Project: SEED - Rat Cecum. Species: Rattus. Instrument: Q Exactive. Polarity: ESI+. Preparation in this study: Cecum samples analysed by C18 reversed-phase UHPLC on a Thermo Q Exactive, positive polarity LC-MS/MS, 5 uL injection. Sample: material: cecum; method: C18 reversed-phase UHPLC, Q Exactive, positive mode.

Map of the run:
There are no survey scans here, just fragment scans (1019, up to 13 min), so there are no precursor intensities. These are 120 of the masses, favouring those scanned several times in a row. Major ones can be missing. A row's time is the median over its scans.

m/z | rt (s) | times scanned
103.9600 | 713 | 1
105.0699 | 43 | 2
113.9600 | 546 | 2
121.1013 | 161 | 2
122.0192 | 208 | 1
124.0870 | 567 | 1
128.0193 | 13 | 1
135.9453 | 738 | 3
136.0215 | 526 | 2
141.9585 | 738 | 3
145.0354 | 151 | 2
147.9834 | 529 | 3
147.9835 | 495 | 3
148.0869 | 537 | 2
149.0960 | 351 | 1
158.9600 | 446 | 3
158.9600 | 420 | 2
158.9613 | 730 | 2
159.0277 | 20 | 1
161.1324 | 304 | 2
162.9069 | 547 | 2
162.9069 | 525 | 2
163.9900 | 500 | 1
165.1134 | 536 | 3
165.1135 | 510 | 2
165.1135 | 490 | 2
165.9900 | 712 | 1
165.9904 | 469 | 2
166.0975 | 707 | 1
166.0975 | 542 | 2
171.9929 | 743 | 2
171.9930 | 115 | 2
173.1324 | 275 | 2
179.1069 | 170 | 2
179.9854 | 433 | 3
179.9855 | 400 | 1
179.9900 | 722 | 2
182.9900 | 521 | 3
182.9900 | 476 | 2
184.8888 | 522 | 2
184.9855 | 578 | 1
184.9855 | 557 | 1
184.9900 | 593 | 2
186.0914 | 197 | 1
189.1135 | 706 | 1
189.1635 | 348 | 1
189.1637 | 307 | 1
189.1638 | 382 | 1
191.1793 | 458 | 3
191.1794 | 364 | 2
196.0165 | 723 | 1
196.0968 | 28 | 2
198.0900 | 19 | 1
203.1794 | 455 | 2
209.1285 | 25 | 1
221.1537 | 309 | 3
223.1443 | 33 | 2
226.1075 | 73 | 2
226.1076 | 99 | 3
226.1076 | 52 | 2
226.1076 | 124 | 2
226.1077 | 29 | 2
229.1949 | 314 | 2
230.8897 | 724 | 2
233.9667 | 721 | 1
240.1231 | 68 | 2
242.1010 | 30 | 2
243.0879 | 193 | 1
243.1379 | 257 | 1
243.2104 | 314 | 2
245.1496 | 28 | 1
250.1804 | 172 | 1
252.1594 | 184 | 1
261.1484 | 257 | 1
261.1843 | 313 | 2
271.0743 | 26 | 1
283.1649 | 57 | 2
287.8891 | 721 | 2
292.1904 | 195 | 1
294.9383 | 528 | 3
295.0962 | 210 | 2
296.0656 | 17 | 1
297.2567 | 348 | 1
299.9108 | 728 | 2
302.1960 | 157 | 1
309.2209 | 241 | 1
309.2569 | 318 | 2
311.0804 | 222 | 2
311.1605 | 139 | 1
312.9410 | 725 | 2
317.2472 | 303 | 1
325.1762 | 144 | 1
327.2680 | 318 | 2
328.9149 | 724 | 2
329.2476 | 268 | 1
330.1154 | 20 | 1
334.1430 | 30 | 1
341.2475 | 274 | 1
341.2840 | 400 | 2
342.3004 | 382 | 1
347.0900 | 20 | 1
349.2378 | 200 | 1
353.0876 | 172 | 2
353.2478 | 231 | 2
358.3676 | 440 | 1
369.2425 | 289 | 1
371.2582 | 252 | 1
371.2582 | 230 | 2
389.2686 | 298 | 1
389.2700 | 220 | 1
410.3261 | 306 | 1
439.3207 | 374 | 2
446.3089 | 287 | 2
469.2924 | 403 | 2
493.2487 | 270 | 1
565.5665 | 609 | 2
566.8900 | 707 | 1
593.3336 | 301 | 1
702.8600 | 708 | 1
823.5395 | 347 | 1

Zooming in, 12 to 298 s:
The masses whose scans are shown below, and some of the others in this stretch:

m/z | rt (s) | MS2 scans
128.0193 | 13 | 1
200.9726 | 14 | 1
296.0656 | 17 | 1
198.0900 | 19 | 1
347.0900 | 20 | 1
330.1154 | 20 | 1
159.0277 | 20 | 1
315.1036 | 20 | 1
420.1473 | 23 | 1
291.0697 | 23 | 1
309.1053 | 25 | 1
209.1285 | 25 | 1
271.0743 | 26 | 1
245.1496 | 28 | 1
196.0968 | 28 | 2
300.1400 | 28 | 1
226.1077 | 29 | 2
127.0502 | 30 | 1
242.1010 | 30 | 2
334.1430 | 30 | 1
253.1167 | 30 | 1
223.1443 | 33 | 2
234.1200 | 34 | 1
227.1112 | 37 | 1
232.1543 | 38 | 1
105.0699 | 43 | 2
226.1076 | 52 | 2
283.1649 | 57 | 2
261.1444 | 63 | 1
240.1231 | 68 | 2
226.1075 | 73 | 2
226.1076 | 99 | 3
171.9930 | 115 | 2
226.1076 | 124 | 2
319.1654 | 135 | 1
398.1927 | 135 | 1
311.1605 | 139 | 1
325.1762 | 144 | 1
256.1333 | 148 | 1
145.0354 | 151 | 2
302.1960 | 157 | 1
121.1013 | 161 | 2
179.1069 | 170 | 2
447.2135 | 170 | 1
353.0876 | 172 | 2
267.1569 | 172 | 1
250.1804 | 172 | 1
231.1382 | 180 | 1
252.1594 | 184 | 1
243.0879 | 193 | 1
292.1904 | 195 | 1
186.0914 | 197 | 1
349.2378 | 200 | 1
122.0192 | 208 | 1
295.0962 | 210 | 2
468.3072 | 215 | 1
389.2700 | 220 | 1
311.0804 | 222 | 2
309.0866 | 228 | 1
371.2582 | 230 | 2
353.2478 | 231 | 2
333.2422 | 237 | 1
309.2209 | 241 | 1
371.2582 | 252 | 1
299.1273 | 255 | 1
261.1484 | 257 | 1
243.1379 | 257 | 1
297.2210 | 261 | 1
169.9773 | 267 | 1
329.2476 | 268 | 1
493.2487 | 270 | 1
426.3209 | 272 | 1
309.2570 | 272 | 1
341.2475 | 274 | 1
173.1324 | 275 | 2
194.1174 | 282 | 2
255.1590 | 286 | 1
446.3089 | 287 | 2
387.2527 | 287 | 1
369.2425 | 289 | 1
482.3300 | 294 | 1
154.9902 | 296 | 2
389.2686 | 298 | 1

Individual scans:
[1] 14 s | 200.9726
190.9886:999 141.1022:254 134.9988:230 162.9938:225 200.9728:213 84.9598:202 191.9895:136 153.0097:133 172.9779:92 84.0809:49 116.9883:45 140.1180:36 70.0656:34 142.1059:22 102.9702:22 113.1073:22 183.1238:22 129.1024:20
Probably not a sample metabolite as such: magnesium adduct ion, MgC8H3NO2S+.

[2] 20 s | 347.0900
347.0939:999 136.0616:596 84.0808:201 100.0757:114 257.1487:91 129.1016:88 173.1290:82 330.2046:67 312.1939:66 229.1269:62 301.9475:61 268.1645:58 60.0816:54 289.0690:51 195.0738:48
Low-mass fragments fit 173.1290 C8H17N2O2+, 136.0616 C5H6N5+, 100.0757 C5H10NO+, 84.0808 C5H10N+. Often a marker: 136.0616 (protonated adenine), 84.0808 (lysine or pipecolate immonium); isomers are possible.

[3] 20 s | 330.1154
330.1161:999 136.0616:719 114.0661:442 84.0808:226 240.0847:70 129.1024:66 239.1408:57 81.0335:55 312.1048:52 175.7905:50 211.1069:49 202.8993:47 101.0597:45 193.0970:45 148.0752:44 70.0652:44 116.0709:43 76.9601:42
Best ion formula, uncertain: C12H21NNaO8+. This ion alone may not settle the call.

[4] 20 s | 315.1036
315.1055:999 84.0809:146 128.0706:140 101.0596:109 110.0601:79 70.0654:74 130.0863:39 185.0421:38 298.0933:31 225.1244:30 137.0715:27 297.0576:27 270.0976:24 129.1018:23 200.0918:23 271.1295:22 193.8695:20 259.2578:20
Ranked ion formulas (unconfirmed): C9H19N2O10+ 0.20. Low-mass fragments fit 110.0601 C6H8NO+, 101.0596 C5H9O2+, 84.0809 C5H10N+, 70.0654 C4H8N+. Often a marker: 84.0809 (lysine or pipecolate immonium), 70.0654 (proline immonium); isomers are possible.

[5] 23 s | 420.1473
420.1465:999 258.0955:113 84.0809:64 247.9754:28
Best ion formula, uncertain: C15H27NNaO11+. This scan alone may not settle the call.
Candidates for C15H27NO11 [M+Na]+, with the chance of each: COC1OC(CO)C(O)C(OC2OC(CO)C(O)C(O)C2O)C1NC(C)=O (12%) | beta-Galp-(1->4)-GlcpNAc-OMe, COC1OC(CO)C(OC2OC(CO)C(O)C(O)C2O)C(O)C1NC(C)=O (8%) | COCC1OC(O)C(NC(C)=O)C(OC2OC(CO)C(O)C(O)C2O)C1O (5%) | C=C(N)COCC1OC(OC2(CO)OC(CO)C(O)C2O)C(O)C(O)C1O (4%) | none of these (71%)
Peaks: m/z 84.0809 C5H10N+ | m/z 258.0955 C9H17NNaO6+ | m/z 420.1465 C15H27NNaO11+ precursor

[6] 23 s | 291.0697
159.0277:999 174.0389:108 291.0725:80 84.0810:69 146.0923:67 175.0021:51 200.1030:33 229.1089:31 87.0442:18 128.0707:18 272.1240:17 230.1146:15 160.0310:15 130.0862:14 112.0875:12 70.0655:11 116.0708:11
[M+Na]+ of C10H12N4O5, probably Inosine, O=c1nc[nH]c2c1ncn2C1OC(CO)C(O)C1O. Class: Purine nucleosides.
Candidates for C10H12N4O5 [M+Na]+, with the chance of each: Inosine, O=c1nc[nH]c2c1ncn2C1OC(CO)C(O)C1O (80%) | none of these (20%)
Peaks: m/z 84.0810 C5H10N+ | m/z 159.0277 C5H4N4NaO+ | m/z 174.0389 C6H8NO5+ | m/z 291.0725 C10H12N4NaO5+ precursor

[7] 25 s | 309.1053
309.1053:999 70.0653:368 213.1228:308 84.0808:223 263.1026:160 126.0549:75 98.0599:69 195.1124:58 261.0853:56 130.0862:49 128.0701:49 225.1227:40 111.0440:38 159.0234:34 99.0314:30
Best ion formula, uncertain: C12H18N2NaO6+. This ion alone may not settle the call.
Peaks: m/z 70.0653 C4H8N+ | m/z 84.0808 C5H10N+ | m/z 98.0599 C5H8NO+ | m/z 111.0440 C6H7O2+ | m/z 126.0549 C6H8NO2+ | m/z 128.0701 C6H10NO2+ | m/z 130.0862 C6H12NO2+ | m/z 195.1124 C10H15N2O2+ | m/z 213.1228 C10H17N2O3+ (C2HNaO3 lost) | m/z 225.1227 C11H17N2O3+ (CHNaO3 lost) | m/z 261.0853 C11H14N2NaO4+ (CH4O2 lost) | m/z 309.1053 C12H18N2NaO6+ precursor

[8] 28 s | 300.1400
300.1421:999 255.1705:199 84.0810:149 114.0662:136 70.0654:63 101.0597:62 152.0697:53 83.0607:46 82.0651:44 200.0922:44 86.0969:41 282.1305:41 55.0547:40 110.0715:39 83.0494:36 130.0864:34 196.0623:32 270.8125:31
Mass differences fit H2O to 282.1305. Low-mass fragments fit 130.0864 C6H12NO2+, 101.0597 C5H9O2+, 86.0969 C5H12N+, 84.0810 C5H10N+, 83.0607 C4H7N2+, 83.0494 C5H7O+, 82.0651 C5H8N+, 70.0654 C4H8N+, 55.0547 C4H7+. Often a marker: 86.0969 (leucine or isoleucine immonium), 84.0810 (lysine or pipecolate immonium), 70.0654 (proline immonium); isomers are possible.

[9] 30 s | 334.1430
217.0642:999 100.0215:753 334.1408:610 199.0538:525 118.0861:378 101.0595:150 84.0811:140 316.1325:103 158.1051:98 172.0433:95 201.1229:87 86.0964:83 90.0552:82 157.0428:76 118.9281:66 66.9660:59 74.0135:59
Ranked ion formulas (unconfirmed): C13H24N3O5S+ 0.43. Mass differences fit H2O to 316.1325. Low-mass fragments fit 118.0861 C5H12NO2+, 101.0595 C5H9O2+, 90.0552 C3H8NO2+, 86.0964 C5H12N+, 84.0811 C5H10N+.

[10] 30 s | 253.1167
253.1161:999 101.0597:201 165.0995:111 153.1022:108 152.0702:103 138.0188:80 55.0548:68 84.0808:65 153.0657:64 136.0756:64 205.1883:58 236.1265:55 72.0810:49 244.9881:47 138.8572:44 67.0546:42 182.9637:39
Tentatively N,N'-Diacetyl-lysine, CC(=O)NCCCCC(NC(C)=O)C(=O)O (C10H18N2O4, [M+Na]+).
Candidates for C10H18N2O4 [M+Na]+, with the chance of each: N,N'-Diacetyl-lysine, CC(=O)NCCCCC(NC(C)=O)C(=O)O (57%) | none of these (43%)
Peaks: m/z 55.0548 C4H7+ | m/z 67.0546 C5H7+ | m/z 72.0810 C4H10N+ | m/z 84.0808 C5H10N+ | m/z 101.0597 C5H9O2+ | m/z 136.0756 C8H10NO+ | m/z 138.0188 C6H4NO3+ | m/z 152.0702 C8H10NO2+ | m/z 153.0657 C7H9N2O2+ | m/z 153.1022 C8H13N2O+ | m/z 165.0995 C7H14N2NaO+ (C3H4O3 lost) | m/z 253.1161 C10H18N2NaO4+ precursor

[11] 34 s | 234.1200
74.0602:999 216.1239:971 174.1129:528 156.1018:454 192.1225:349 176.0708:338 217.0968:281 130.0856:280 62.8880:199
Low-mass fragments fit 174.1129 C8H16NO3+, 156.1018 C8H14NO2+, 74.0602 C3H8NO+.

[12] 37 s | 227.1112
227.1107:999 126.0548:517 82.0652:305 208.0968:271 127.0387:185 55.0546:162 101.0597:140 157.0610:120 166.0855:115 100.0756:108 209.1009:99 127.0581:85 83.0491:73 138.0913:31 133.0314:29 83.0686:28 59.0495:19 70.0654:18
Composition C11H16NO4+; not identified further. The selected precursor is its M+1 isotope peak.

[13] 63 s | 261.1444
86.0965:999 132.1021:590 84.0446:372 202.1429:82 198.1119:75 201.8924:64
Tentatively gamma-Glutamylleucine, CC(C)CC(NC(=O)CCC(N)C(=O)O)C(=O)O or a related isomer (C11H20N2O5, [M+H]+). Class: Carboxylic acids and derivatives.
Peaks: m/z 84.0446 C4H6NO+ | m/z 86.0965 C5H12N+ | m/z 132.1021 C6H14NO2+ | m/z 198.1119 C10H16NO3+ (CH5NO2 lost) | m/z 202.1429 C10H20NO3+ (CHNO2 lost)

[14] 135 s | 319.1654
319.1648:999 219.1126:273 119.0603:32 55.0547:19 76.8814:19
C17H23N2O4+; most likely C17H22N2O4 as [M+H]+. No structure assigned. This scan alone may not settle the call.
Peaks: m/z 55.0547 C4H7+ | m/z 119.0603 C7H7N2+ | m/z 219.1126 C12H15N2O2+ | m/z 319.1648 C17H23N2O4+ precursor

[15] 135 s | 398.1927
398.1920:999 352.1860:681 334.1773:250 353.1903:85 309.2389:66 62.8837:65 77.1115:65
Ranked ion formulas (unconfirmed): C18H28N3O7+ 0.18. Mass differences fit CH2O2 + H2O to 334.1773.

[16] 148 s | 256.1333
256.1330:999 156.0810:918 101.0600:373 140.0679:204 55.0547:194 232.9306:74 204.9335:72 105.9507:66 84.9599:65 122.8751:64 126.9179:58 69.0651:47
Best ion formula, uncertain: C16H18NO2+. This scan alone may not settle the call.
Peaks: m/z 55.0547 C4H7+ | m/z 101.0600 C5H9O2+ | m/z 156.0810 C11H10N+ | m/z 256.1330 C16H18NO2+ precursor

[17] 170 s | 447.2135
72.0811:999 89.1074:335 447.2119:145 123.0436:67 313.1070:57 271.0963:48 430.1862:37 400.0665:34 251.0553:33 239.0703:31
Ranked ion formulas (unconfirmed): C23H31N2O7+ 0.31. Low-mass fragments fit 89.1074 C4H13N2+, 72.0811 C4H10N+.

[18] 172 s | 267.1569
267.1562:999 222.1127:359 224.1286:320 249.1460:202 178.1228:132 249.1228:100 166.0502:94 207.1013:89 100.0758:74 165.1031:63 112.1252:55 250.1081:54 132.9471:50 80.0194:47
Best ion formula, uncertain: C13H24NaO4+.

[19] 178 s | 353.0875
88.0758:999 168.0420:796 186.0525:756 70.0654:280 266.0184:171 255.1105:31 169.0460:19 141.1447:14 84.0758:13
Likely metal adduct ion.

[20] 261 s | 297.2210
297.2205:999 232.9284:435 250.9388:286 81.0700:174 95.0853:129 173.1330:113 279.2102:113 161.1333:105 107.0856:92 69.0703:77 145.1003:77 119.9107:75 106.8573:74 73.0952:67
Best ion formula, uncertain: C21H29O+.

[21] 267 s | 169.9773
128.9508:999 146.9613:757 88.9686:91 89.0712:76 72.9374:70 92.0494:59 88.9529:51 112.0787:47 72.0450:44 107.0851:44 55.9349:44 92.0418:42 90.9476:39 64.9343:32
Likely inorganic or metal-containing ion.

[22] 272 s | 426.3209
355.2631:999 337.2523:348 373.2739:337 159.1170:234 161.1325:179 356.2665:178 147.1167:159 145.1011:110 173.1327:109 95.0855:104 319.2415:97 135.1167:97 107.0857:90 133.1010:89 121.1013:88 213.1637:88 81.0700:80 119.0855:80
[M+NH4]+ of C24H40O5, probably Muricholic acid, CC(CCC(=O)O)C1CCC2C3C(O)C(O)C4CC(O)CCC4(C)C3CCC12C. Class: Steroids and steroid derivatives.
Candidates for C24H40O5 [M+NH4]+, with the chance of each: Muricholic acid, CC(CCC(=O)O)C1CCC2C3C(O)C(O)C4CC(O)CCC4(C)C3CCC12C (73%) | CC(CCC(=O)O)C1CCC2C3C(O)CC4CC(O)CCC4(C)C3C(O)CC12C (5%) | none of these (22%)
Peaks: m/z 81.0700 C6H9+ | m/z 95.0855 C7H11+ | m/z 107.0857 C8H11+ | m/z 119.0855 C9H11+ | m/z 121.1013 C9H13+ | m/z 133.1010 C10H13+ | m/z 135.1167 C10H15+ | m/z 145.1011 C11H13+ | m/z 147.1167 C11H15+ | m/z 159.1170 C12H15+ | m/z 161.1325 C12H17+ | m/z 173.1327 C13H17+ | m/z 213.1637 C16H21+ | m/z 337.2523 C24H33O+ | m/z 355.2631 C24H35O2+ | m/z 373.2739 C24H37O3+ (2 H2O + NH3 lost)

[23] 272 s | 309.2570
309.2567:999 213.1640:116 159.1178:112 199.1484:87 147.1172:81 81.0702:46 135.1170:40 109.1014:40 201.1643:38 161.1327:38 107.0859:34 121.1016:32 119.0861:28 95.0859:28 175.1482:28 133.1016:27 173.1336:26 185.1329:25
Best ion formula, uncertain: C23H33+. This ion alone may not settle the call.
Peaks: m/z 81.0702 C6H9+ | m/z 95.0859 C7H11+ | m/z 107.0859 C8H11+ | m/z 109.1014 C8H13+ | m/z 119.0861 C9H11+ | m/z 121.1016 C9H13+ | m/z 133.1016 C10H13+ | m/z 135.1170 C10H15+ | m/z 147.1172 C11H15+ | m/z 159.1178 C12H15+ | m/z 161.1327 C12H17+ | m/z 175.1482 C13H19+ | m/z 185.1329 C14H17+ | m/z 199.1484 C15H19+ | m/z 201.1643 C15H21+ | m/z 213.1640 C16H21+ (C7H12 lost) | m/z 309.2567 C23H33+ precursor

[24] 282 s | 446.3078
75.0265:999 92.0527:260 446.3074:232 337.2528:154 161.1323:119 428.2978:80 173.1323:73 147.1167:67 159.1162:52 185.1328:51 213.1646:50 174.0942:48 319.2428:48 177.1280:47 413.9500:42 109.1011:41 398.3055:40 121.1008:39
Best ion formula, uncertain: C27H44NO2S+.
Candidates, with the chance of each: CSCCNC(=O)CCC(C)C1CCC2C3C(O)C(O)C4CC(O)CCC4(C)C3CCC12C as [M+H-2H2O]+ (17%) | CSCCNC(=O)CCC(C)C1CCC2C3C(O)CC4CC(=O)CCC4(C)C3CCC12C as [M+H-H2O]+ (in silico) (6%) | none of these (77%)
Peaks: m/z 75.0265 C3H7S+ | m/z 92.0527 C3H10NS+ | m/z 109.1011 C8H13+ | m/z 147.1167 C11H15+ | m/z 159.1162 C12H15+ | m/z 161.1323 C12H17+ | m/z 173.1323 C13H17+ | m/z 174.0942 C8H16NOS+ | m/z 177.1280 C12H17O+ | m/z 185.1328 C14H17+ | m/z 213.1646 C16H21+ | m/z 319.2428 C24H31+ | m/z 337.2528 C24H33O+ | m/z 428.2978 C27H42NOS+ (H2O lost) | m/z 446.3074 C27H44NO2S+ precursor

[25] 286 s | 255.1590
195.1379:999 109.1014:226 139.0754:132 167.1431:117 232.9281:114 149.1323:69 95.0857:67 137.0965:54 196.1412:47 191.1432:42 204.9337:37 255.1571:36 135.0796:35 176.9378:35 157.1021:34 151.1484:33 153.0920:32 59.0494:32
C14H23O4+; most likely C14H22O4 as [M+H]+. No structure assigned.
Peaks: m/z 95.0857 C7H11+ | m/z 109.1014 C8H13+ | m/z 137.0965 C9H13O+ | m/z 139.0754 C8H11O2+ | m/z 149.1323 C11H17+ | m/z 167.1431 C11H19O+ (C3H4O3 lost) | m/z 191.1432 C13H19O+ (CH2O2 + H2O lost) | m/z 195.1379 C12H19O2+ (C2H4O2 lost) | m/z 255.1571 C14H23O4+ precursor

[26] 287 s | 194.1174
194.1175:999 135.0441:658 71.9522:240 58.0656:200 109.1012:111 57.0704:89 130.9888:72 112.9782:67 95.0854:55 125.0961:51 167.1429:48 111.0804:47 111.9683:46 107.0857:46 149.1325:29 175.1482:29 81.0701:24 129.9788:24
C11H16NO2+; most likely C11H16NO2 as [M]+. No structure assigned.
Candidates for C11H16NO2 [M]+, with the chance of each: (4-carboxyphenyl)methyl-trimethylazanium, C[N+](C)(C)Cc1ccc(C(=O)O)cc1 (46%) | none of these (54%)
Peaks: m/z 57.0704 C4H9+ | m/z 58.0656 C3H8N+ | m/z 95.0854 C7H11+ (C4H5NO2 lost) | m/z 107.0857 C8H11+ (C3H5NO2 lost) | m/z 109.1012 C8H13+ (C3H3NO2 lost) | m/z 111.0804 C7H11O+ (C4H5NO lost) | m/z 125.0961 C8H13O+ (C3H3NO lost) | m/z 135.0441 C8H7O2+ (C3H9N lost) | m/z 194.1175 C11H16NO2+ precursor

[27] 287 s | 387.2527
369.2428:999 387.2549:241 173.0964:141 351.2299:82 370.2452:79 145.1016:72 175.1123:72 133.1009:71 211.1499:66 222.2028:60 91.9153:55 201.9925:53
C24H35O4+; most likely C24H34O4 as [M+H]+. No structure assigned. Class: Steroids and steroid derivatives.
Candidates for C24H34O4 [M+H]+, with the chance of each: CC(C=CC(=O)O)C1CCC2C3C(=O)C=C4CC(O)CCC4(C)C3CCC12C (in silico) (14%) | 12alpha-hydroxy-3-oxochola-4,6-dien-24-oate, CC(CCC(=O)O)C1CCC2C3C=CC4=CC(=O)CCC4(C)C3CC(O)C12C (10%) | none of these (76%)
Peaks: m/z 133.1009 C10H13+ | m/z 145.1016 C11H13+ | m/z 173.0964 C12H13O+ | m/z 175.1123 C12H15O+ | m/z 369.2428 C24H33O3+ (H2O lost) | m/z 387.2549 C24H35O4+ precursor

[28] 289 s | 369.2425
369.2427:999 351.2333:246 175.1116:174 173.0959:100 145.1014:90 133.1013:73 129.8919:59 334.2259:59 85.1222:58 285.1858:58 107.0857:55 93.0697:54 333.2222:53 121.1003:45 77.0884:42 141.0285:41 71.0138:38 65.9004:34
Composition C24H33O3+; not identified further.
Candidates, with the chance of each: 12alpha-hydroxy-3-oxochola-4,6-dien-24-oate, CC(CCC(=O)O)C1CCC2C3C=CC4=CC(=O)CCC4(C)C3CC(O)C12C as [M+H-H2O]+ (13%) | CCC12CCC(=O)C=C1CCC1C2=CCC2(C)C1CCCC21CCC(=O)O1 as [M+H]+ (6%) | CC(=O)C1=C2C=CC3C4(C)CCC(=O)C(C)(C)C4CCC3(C)C2(C)CC1=O as [M+H]+ (6%) | CC(C=CC(=O)O)C1CCC2C3C=CC4=CC(=O)CCC4(C)C3CCC12C as [M+H]+ (4%) | C=C1CCC=C(C)CCC2C1C1OC(C)=C3C(=O)OC(C)(C)C4CCC21C34 as [M+H]+ (3%) | none of these (68%)
Peaks: m/z 93.0697 C7H9+ | m/z 107.0857 C8H11+ | m/z 121.1003 C9H13+ | m/z 133.1013 C10H13+ | m/z 145.1014 C11H13+ | m/z 173.0959 C12H13O+ | m/z 175.1116 C12H15O+ | m/z 285.1858 C19H25O2+ (C5H8O lost) | m/z 333.2222 C24H29O+ (2 H2O lost) | m/z 369.2427 C24H33O3+ precursor

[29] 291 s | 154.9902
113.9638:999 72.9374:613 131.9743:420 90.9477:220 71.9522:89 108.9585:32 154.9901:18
Likely inorganic or metal-containing ion.

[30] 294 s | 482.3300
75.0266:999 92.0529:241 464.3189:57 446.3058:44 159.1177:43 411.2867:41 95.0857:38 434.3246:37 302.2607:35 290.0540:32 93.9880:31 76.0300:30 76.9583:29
Tentatively CSCCNC(=O)CCC(C)C1CCC2C3C(O)C(O)C4CC(O)CCC4(C)C3CCC12C or a related isomer (C27H47NO4S, [M+H]+). Class: Steroids and steroid derivatives.
Candidates for C27H47NO4S [M+H]+, with the chance of each: CSCCNC(=O)CCC(C)C1CCC2C3C(O)C(O)C4CC(O)CCC4(C)C3CCC12C (41%) | CSCCNC(=O)CCC(C)C1CCC2C3C(O)CC4CC(O)CCC4(C)C3CC(O)C12C (23%) | none of these (36%)
Peaks: m/z 75.0266 C3H7S+ | m/z 92.0529 C3H10NS+ | m/z 159.1177 C12H15+ | m/z 464.3189 C27H46NO3S+ (H2O lost)

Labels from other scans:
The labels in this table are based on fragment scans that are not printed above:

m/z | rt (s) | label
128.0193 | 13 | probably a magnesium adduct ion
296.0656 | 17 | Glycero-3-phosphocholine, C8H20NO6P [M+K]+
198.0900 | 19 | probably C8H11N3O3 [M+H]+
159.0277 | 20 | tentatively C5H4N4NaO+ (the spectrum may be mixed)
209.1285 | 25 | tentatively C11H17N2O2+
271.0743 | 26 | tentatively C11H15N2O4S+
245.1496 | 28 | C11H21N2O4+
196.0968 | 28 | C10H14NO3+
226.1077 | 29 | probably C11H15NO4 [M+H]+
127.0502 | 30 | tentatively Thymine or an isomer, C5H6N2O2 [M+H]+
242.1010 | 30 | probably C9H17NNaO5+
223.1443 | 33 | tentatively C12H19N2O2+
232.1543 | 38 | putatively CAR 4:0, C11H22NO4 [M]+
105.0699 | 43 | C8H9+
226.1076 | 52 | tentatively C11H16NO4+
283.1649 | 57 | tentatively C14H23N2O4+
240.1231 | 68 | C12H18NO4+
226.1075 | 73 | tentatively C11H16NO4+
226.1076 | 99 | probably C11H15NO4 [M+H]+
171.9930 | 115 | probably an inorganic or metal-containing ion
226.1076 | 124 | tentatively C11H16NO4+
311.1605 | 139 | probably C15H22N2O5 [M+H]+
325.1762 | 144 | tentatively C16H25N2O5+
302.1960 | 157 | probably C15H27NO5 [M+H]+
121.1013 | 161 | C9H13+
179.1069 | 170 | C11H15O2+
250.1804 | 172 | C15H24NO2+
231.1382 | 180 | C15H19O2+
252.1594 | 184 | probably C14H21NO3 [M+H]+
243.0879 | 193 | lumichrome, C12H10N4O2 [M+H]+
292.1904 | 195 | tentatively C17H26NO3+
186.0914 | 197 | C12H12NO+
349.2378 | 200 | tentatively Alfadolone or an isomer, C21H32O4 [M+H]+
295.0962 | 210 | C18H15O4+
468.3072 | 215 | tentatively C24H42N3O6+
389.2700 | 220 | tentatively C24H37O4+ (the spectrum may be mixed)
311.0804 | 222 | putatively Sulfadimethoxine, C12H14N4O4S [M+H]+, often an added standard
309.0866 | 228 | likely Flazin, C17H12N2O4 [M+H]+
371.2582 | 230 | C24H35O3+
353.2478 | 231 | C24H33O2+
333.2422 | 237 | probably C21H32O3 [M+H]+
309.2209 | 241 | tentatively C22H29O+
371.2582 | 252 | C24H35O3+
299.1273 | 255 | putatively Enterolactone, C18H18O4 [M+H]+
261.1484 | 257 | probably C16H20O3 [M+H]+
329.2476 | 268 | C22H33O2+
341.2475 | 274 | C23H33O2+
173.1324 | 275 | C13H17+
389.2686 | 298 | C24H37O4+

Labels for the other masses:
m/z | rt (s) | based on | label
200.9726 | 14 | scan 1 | probably a magnesium adduct ion
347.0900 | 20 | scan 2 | not assigned
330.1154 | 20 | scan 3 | tentatively C12H21NNaO8+
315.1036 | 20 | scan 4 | not assigned
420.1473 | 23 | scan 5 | tentatively C15H27NNaO11+
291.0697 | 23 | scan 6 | likely Inosine, C10H12N4O5 [M+Na]+
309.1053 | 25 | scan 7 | tentatively C12H18N2NaO6+
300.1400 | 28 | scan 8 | not assigned
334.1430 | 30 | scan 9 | not assigned
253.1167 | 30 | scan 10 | tentatively N,N'-Diacetyl-lysine, C10H18N2O4 [M+Na]+
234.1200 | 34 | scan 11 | not assigned
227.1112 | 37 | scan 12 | perhaps an isotope peak of C11H16NO4+
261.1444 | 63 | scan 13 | tentatively gamma-Glutamylleucine or an isomer, C11H20N2O5 [M+H]+
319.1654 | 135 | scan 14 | probably C17H22N2O4 [M+H]+
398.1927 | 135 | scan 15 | not assigned
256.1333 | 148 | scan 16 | tentatively C16H18NO2+
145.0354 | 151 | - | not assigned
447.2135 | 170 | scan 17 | not assigned
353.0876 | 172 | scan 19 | probably a metal adduct ion
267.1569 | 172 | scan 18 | tentatively C13H24NaO4+
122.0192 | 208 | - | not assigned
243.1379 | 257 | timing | probably [M+H-H2O]+ of the molecule that gives 261.1484 (C16H20O3)
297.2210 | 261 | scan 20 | tentatively C21H29O+
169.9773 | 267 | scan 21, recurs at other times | probably an inorganic or metal-containing ion (perhaps background, or a peak's tail)
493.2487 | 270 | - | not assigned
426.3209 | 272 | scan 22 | likely Muricholic acid, C24H40O5 [M+NH4]+
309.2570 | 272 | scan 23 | tentatively C23H33+
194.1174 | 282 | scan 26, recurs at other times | probably C11H16NO2 [M]+ (perhaps background, or a peak's tail)
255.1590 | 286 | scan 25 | probably C14H22O4 [M+H]+
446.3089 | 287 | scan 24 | tentatively C27H44NO2S+
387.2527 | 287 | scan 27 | probably C24H34O4 [M+H]+
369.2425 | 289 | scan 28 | C24H33O3+
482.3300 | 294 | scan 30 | tentatively CSCCNC(=O)CCC(C)C1CCC2C3C(O)C(O)C4CC(O)CCC4(C)C3CCC12C or an isomer, C27H47NO4S [M+H]+
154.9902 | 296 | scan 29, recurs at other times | probably an inorganic or metal-containing ion (perhaps background, or a peak's tail)

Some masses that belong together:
- At 257 s, 2 masses probably come from one molecule, C16H20O3: 261.1484 [M+H]+ and 243.1379 [M+H-H2O]+.